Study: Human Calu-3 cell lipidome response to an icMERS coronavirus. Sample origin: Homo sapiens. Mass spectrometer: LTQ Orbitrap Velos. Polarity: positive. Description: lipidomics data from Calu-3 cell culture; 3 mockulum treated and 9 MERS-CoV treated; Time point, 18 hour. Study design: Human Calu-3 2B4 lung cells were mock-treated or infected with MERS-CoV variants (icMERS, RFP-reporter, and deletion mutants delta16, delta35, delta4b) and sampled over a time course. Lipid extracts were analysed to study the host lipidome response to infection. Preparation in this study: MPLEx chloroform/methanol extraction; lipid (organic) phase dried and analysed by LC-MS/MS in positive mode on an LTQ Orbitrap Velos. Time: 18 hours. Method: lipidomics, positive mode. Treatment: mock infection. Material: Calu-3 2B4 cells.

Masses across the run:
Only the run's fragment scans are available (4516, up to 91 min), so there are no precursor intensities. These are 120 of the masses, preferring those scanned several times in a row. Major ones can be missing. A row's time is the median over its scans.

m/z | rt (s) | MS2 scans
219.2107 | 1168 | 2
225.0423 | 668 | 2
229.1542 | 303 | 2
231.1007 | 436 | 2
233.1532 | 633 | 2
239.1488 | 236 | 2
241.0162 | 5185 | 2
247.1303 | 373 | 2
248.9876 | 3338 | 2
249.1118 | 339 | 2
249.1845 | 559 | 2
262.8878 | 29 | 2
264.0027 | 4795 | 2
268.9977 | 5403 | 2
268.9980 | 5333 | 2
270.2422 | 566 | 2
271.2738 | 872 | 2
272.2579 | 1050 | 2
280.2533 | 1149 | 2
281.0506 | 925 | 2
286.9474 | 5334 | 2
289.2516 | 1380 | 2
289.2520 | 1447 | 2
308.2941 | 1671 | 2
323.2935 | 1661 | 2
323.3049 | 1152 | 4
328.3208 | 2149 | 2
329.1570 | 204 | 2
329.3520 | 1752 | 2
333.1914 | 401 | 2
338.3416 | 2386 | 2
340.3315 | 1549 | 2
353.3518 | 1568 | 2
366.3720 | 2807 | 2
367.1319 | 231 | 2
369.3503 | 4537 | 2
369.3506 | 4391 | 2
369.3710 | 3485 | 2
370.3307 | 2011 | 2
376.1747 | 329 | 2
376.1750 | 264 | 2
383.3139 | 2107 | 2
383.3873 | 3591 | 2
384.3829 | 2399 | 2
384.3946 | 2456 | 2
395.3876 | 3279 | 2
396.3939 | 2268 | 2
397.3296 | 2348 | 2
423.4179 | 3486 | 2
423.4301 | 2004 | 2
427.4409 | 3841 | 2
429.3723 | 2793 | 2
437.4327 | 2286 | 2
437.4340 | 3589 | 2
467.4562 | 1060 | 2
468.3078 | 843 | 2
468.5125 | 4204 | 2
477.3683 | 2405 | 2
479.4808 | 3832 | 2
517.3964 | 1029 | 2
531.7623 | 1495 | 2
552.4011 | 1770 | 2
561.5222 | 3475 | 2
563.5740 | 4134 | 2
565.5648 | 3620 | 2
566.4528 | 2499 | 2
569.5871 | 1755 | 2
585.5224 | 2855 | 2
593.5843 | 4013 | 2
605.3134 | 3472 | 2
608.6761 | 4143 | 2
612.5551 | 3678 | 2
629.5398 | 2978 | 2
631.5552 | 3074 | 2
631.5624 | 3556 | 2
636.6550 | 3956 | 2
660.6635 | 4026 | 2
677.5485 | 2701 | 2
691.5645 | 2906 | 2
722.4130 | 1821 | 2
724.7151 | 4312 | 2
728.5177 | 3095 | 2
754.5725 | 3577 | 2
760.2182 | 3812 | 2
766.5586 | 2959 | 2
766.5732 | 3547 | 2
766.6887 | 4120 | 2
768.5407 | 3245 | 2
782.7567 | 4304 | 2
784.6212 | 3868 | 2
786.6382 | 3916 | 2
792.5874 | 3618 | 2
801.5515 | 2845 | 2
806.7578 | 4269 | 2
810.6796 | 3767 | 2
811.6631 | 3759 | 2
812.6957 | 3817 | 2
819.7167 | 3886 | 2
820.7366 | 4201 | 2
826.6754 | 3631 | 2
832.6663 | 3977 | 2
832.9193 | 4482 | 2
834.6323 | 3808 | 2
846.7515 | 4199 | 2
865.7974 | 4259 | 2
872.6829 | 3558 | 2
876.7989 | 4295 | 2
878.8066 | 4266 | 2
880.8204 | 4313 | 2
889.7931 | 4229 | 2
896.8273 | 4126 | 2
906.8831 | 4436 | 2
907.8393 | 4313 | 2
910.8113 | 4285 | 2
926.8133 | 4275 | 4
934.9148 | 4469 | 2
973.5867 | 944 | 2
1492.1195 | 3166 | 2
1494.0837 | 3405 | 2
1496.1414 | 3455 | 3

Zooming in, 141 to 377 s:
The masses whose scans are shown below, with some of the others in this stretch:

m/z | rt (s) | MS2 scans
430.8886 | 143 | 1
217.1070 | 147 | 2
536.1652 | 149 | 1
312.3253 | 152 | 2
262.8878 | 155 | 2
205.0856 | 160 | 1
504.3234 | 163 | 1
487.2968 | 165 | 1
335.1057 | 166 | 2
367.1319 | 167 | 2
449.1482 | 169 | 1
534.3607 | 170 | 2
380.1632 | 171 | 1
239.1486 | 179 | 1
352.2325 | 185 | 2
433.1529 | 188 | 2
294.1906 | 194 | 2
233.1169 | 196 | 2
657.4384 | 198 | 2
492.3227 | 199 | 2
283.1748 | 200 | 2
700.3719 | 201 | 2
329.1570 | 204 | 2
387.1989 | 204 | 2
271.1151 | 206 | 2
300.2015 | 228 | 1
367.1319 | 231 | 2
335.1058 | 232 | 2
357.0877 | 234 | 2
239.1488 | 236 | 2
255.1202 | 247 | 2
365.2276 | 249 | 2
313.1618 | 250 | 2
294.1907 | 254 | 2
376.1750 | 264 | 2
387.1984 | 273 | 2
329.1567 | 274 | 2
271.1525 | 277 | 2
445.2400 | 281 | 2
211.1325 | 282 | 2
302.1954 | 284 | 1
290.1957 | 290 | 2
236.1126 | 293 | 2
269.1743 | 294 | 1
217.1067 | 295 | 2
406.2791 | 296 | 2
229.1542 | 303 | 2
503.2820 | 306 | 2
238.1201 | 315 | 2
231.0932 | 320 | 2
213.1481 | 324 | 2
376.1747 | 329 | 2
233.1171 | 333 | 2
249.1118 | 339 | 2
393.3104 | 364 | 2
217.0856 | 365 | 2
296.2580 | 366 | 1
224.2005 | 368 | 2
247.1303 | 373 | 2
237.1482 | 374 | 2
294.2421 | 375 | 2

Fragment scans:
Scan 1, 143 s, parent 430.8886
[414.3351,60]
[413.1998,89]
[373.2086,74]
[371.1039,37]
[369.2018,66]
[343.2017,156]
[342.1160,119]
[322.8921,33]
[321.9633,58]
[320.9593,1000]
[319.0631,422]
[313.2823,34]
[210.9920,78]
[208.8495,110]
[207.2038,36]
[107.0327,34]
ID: Reads as inorganic or metal-containing ion. This scan alone may not settle the call.

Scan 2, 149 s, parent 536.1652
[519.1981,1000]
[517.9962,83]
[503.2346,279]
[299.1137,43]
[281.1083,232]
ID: Reads as siloxane background ion. This scan alone may not settle the call.

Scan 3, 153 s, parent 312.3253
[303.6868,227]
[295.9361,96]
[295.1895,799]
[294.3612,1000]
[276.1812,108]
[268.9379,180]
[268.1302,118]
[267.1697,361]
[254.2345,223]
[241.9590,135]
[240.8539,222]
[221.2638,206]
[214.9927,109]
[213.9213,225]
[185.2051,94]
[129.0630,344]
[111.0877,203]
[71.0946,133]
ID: Ion formula probably C20H42NO+. Much of the strong signal is not assigned to this ion.

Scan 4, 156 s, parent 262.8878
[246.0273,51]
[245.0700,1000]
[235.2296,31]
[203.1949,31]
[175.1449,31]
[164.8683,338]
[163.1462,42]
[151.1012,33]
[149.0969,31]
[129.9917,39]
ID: Reads as inorganic or metal-containing ion. This scan alone may not settle the call.

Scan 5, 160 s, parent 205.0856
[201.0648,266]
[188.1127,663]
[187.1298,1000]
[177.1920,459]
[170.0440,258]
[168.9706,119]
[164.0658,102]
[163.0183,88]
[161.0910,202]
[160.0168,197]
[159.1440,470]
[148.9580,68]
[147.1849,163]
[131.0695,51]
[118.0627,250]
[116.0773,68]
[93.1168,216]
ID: The ion is C12H13O3+. This scan alone may not settle the call. Much of the strong signal is not assigned to this ion.

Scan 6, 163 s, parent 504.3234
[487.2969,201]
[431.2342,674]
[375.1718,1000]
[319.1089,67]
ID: Ion formula probably C29H47NO4P+.
Annotated peaks:
- 319.1089 C17H20O4P+
- 375.1718 C21H28O4P+
- 431.2342 C25H36O4P+ (C4H11N lost)
- 487.2969 C29H44O4P+ (NH3 lost)
Structure candidates for C29H43O4P [M+NH4]+, most likely first:
- CC(C)(C)c1cc2c(c(C(C)(C)C)c1)OP(=O)(O)Oc1c(cc(C(C)(C)C)cc1C(C)(C)C)C2, p=47%
- not listed, p=53%

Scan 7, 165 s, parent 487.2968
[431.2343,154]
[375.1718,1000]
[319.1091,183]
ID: Tentatively CC(C)(C)c1cc2c(c(C(C)(C)C)c1)OP(=O)(O)Oc1c(cc(C(C)(C)C)cc1C(C)(C)C)C2 (C29H43O4P, [M+H]+).
Annotated peaks:
- 319.1091 C17H20O4P+
- 375.1718 C21H28O4P+
- 431.2343 C25H36O4P+ (C4H8 lost)
Structure candidates for C29H43O4P [M+H]+, most likely first:
- CC(C)(C)c1cc2c(c(C(C)(C)C)c1)OP(=O)(O)Oc1c(cc(C(C)(C)C)cc1C(C)(C)C)C2, p=54%
- CC(C)(C)c1ccc2c(C(C)(C)C)c1Cc1c(C(C)(C)C)ccc(c1C(C)(C)C)OP(=O)(O)O2, p=4%
- COP1(=O)Oc2c(cc(C(C)(C)C)cc2C(C)(C)C)-c2cc(C(C)(C)C)cc(C(C)(C)C)c2O1, p=4%
- CC(C)(C)c1cc2c(c(C(C)(C)C)c1)Cc1c(cc(C(C)(C)C)cc1C(C)(C)C)OP(=O)(O)O2, p=4%
- not listed, p=34%

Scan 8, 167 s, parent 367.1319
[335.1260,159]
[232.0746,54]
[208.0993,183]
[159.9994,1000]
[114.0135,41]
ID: The ion is C17H23N2O5S+. This scan alone may not settle the call. Much of the strong signal is not assigned to this ion.

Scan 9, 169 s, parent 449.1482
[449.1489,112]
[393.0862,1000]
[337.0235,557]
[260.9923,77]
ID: Ion formula probably C19H31O8P2+. This scan alone may not settle the call.
Annotated peaks:
- 260.9923 C5H11O8P2+
- 337.0235 C11H15O8P2+
- 393.0862 C15H23O8P2+ (C4H8 lost)
- 449.1489 C19H31O8P2+ (precursor)
Structure candidates for C19H30O8P2 [M+H]+, most likely first:
- CC(C)(C)c1ccc(OP2(=O)OCC3(COP(=O)(O)OC3)CO2)c(C(C)(C)C)c1, p=32%
- not listed, p=68%

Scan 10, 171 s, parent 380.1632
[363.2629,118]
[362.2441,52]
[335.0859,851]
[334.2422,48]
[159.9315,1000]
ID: Ion formula probably C18H26N3O4S+. This scan alone may not settle the call. Much of the strong signal is not assigned to this ion.

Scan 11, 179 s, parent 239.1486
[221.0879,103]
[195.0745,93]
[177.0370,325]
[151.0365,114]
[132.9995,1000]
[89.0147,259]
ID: The ion is C10H23O6+. This scan alone may not settle the call. Much of the strong signal is not assigned to this ion.

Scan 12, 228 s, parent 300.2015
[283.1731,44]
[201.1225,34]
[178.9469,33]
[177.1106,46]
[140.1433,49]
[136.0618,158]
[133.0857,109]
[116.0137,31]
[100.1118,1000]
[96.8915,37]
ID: Fragments with one fitting formula: 100.1118 C6H14N+.

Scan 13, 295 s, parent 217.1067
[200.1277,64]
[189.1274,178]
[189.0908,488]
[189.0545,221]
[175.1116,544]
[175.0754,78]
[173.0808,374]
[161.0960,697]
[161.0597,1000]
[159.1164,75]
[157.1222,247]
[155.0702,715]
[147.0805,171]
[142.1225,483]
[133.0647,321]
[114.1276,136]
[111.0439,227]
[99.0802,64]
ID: Ion formula probably C10H17O5+.

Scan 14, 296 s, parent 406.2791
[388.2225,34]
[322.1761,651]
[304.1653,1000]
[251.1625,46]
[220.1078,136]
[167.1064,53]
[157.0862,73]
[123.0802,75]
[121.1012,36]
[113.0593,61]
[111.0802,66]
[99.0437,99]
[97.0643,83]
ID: Fragments with one fitting formula: 157.0862 C8H13O3+, 123.0802 C8H11O+, 111.0802 C7H11O+.

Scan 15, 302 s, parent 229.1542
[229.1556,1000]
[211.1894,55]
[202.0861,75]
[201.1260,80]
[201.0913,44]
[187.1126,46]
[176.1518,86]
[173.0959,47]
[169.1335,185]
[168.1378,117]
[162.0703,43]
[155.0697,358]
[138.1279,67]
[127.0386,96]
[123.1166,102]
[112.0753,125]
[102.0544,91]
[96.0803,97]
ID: The ion is C11H21N2O3+. This scan alone may not settle the call.
Annotated peaks:
- 96.0803 C6H10N+
- 102.0544 C4H8NO2+
- 112.0753 C6H10NO+
- 123.1166 C9H15+
- 127.0386 C6H7O3+
- 138.1279 C9H16N+ (C2H5NO3 lost)
- 155.0697 C8H11O3+ (C3H10N2 lost)
- 168.1378 C10H18NO+ (CH3NO2 lost)
- 169.1335 C9H17N2O+ (C2H4O2 lost)
- 229.1556 C11H21N2O3+ (precursor)

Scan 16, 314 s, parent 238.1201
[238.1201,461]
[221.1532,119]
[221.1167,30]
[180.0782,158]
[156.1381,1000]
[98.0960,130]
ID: Fragments with one fitting formula: 156.1381 C9H18NO+, 98.0960 C6H12N+. Ranked ion formulas (unconfirmed): C9H21NO4P+, score 0.10.

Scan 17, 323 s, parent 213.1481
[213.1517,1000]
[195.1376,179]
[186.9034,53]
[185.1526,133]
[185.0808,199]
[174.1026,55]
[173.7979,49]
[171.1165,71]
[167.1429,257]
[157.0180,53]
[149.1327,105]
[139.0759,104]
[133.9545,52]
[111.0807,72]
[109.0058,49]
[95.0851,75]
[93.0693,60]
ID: Losses from the precursor: H2O to 195.1376, CO to 185.1526, CH2O2 to 167.1429, CH2O2 + H2O to 149.1327. Fragments with one fitting formula: 167.1429 C11H19O+, 149.1327 C11H17+, 111.0807 C7H11O+, 95.0851 C7H11+, 93.0693 C7H9+.

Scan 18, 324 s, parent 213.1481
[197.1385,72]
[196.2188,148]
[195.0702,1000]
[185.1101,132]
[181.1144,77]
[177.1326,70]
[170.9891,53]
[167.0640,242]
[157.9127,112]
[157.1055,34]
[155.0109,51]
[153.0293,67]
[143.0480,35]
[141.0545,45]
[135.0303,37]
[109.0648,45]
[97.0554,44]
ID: The ion is C12H21O3+. This scan alone may not settle the call. Much of the strong signal is not assigned to this ion.

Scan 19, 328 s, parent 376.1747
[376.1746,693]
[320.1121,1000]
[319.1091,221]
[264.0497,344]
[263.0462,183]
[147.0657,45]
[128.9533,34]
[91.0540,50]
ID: Ion formula probably C20H26NO6+. This scan alone may not settle the call.
Annotated peaks:
- 91.0540 C7H7+
- 147.0657 C6H11O4+
- 264.0497 C12H10NO6+
- 320.1121 C16H18NO6+ (C4H8 lost)
- 376.1746 C20H26NO6+ (precursor)

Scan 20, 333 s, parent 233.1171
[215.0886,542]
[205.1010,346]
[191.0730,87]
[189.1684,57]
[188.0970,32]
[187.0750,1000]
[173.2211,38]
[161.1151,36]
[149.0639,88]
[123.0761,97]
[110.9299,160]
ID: The ion is C14H17O3+. This scan alone may not settle the call.

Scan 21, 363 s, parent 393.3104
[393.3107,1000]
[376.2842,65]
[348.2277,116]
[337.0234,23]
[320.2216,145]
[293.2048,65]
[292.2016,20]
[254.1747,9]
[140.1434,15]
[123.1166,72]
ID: Ion formula probably C23H41N2O3+. This scan alone may not settle the call.
Annotated peaks:
- 123.1166 C9H15+
- 140.1434 C9H18N+
- 254.1747 C14H24NO3+
- 292.2016 C18H28O3+•
- 320.2216 C19H30NO3+ (C4H11N lost)
- 376.2842 C23H38NO3+ (NH3 lost)
- 393.3107 C23H41N2O3+ (precursor)

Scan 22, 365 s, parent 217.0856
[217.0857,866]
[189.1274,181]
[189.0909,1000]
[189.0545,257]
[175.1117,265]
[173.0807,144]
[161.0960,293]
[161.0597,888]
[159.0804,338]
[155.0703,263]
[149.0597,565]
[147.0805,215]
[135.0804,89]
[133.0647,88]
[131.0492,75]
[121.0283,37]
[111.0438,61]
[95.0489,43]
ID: The ion is C13H13O3+.
Annotated peaks:
- 95.0489 C6H7O+
- 111.0438 C6H7O2+
- 131.0492 C9H7O+ (C4H6O2 lost)
- 133.0647 C9H9O+ (C4H4O2 lost)
- 135.0804 C9H11O+ (C4H2O2 lost)
- 147.0805 C10H11O+ (C3H2O2 lost)
- 149.0597 C9H9O2+ (C4H4O lost)
- 159.0804 C11H11O+ (C2H2O2 lost)
- 161.0597 C10H9O2+ (C3H4O lost)
- 161.0960 C11H13O+ (C2O2 lost)
- 189.0545 C11H9O3+ (C2H4 lost)
- 189.0909 C12H13O2+ (CO lost)
- 217.0857 C13H13O3+ (precursor)

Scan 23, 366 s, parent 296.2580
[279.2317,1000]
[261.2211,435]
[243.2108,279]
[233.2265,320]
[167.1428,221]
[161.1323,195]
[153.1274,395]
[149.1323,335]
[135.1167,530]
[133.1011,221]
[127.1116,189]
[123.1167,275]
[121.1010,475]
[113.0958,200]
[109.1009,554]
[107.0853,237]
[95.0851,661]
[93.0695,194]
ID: The ion is C18H34NO2+.
Annotated peaks:
- 93.0695 C7H9+
- 95.0851 C7H11+
- 107.0853 C8H11+
- 109.1009 C8H13+
- 113.0958 C7H13O+
- 121.1010 C9H13+
- 123.1167 C9H15+
- 127.1116 C8H15O+
- 133.1011 C10H13+
- 135.1167 C10H15+
- 149.1323 C11H17+
- 153.1274 C10H17O+
- 161.1323 C12H17+
- 167.1428 C11H19O+
- 233.2265 C17H29+ (CH5NO2 lost)
- 243.2108 C18H27+ (2 H2O + NH3 lost)
- 261.2211 C18H29O+ (H2O + NH3 lost)
- 279.2317 C18H31O2+ (NH3 lost)

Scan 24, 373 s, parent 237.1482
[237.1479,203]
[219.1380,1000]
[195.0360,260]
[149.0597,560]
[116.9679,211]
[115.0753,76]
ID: The ion is C14H21O3+.
Annotated peaks:
- 115.0753 C6H11O2+
- 149.0597 C9H9O2+ (C5H12O lost)
- 219.1380 C14H19O2+ (H2O lost)
- 237.1479 C14H21O3+ (precursor)

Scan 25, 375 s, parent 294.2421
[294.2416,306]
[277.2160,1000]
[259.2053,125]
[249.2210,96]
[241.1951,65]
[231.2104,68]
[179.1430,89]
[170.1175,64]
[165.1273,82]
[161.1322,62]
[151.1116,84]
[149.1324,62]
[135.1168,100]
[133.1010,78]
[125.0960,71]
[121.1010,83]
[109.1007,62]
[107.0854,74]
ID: The ion is C18H32NO2+.
Annotated peaks:
- 107.0854 C8H11+
- 109.1007 C8H13+
- 121.1010 C9H13+
- 125.0960 C8H13O+
- 133.1010 C10H13+
- 135.1168 C10H15+
- 149.1324 C11H17+
- 151.1116 C10H15O+
- 161.1322 C12H17+
- 165.1273 C11H17O+
- 170.1175 C9H16NO2+
- 179.1430 C12H19O+
- 231.2104 C17H27+ (CH5NO2 lost)
- 241.1951 C18H25+ (2 H2O + NH3 lost)
- 249.2210 C17H29O+ (CH3NO lost)
- 259.2053 C18H27O+ (H2O + NH3 lost)
- 277.2160 C18H29O2+ (NH3 lost)
- 294.2416 C18H32NO2+ (precursor)

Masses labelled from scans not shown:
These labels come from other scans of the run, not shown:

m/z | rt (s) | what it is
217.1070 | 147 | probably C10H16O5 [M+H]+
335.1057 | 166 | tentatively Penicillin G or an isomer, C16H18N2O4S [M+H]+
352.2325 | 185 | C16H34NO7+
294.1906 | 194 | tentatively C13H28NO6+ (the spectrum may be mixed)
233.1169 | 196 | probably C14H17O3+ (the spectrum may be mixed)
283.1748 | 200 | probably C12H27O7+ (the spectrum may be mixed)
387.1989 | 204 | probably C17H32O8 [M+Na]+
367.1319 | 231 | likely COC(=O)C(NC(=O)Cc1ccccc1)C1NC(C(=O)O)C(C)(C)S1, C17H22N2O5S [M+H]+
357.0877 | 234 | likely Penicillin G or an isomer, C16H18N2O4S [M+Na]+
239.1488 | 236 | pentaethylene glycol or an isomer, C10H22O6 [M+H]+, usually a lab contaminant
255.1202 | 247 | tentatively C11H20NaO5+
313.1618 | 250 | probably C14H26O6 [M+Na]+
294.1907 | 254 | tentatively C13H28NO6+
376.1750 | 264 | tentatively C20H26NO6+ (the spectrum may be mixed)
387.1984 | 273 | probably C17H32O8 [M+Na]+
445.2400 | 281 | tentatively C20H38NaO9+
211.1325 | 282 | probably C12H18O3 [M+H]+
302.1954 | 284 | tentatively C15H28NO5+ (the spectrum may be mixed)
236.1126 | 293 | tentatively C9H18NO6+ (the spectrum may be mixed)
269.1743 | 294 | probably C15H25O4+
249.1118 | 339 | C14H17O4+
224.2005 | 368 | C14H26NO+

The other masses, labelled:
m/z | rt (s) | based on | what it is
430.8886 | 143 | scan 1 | probably an inorganic or metal-containing ion
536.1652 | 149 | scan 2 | probably a siloxane background ion
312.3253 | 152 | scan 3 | tentatively C20H42NO+ (the spectrum may be mixed)
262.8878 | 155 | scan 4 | probably an inorganic or metal-containing ion
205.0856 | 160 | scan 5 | probably C12H13O3+ (the spectrum may be mixed)
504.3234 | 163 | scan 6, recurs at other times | tentatively C29H47NO4P+ (perhaps background, or a peak's tail)
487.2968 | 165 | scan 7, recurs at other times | tentatively CC(C)(C)c1cc2c(c(C(C)(C)C)c1)OP(=O)(O)Oc1c(cc(C(C)(C)C)cc1C(C)(C)C)C2, C29H43O4P [M+H]+, usually a lab contaminant (perhaps background, or a peak's tail)
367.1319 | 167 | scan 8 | probably C17H23N2O5S+ (the spectrum may be mixed)
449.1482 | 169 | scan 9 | tentatively C19H31O8P2+
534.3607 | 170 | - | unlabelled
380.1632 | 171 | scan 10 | tentatively C18H26N3O4S+ (the spectrum may be mixed)
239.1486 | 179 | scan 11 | probably C10H23O6+ (the spectrum may be mixed)
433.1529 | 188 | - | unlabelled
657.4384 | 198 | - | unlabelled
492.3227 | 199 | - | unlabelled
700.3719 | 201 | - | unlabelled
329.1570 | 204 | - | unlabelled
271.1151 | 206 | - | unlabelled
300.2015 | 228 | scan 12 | unlabelled
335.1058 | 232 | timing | probably [M+H]+ of the molecule that gives 357.0877 (likely Penicillin G or an isomer)
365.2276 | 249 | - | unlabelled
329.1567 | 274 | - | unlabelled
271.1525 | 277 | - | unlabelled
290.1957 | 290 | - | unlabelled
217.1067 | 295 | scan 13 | tentatively C10H17O5+
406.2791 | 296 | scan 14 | unlabelled
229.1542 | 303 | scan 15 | probably C11H21N2O3+
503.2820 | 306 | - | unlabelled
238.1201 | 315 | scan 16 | unlabelled
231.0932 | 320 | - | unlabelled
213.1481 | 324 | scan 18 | probably C12H21O3+ (the spectrum may be mixed)
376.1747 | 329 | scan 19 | tentatively C20H26NO6+
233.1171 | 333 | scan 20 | probably C14H17O3+
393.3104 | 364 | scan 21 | tentatively C23H41N2O3+
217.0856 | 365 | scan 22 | C13H13O3+
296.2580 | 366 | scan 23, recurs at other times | C18H34NO2+ (perhaps background, or a peak's tail)
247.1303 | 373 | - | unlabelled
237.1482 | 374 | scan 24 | C14H21O3+
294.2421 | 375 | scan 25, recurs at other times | C18H32NO2+ (perhaps background, or a peak's tail)

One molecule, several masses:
- At 234 s, 2 masses probably come from one molecule, likely Penicillin G or an isomer (C16H18N2O4S): 357.0877 [M+Na]+ and 335.1058 [M+H]+.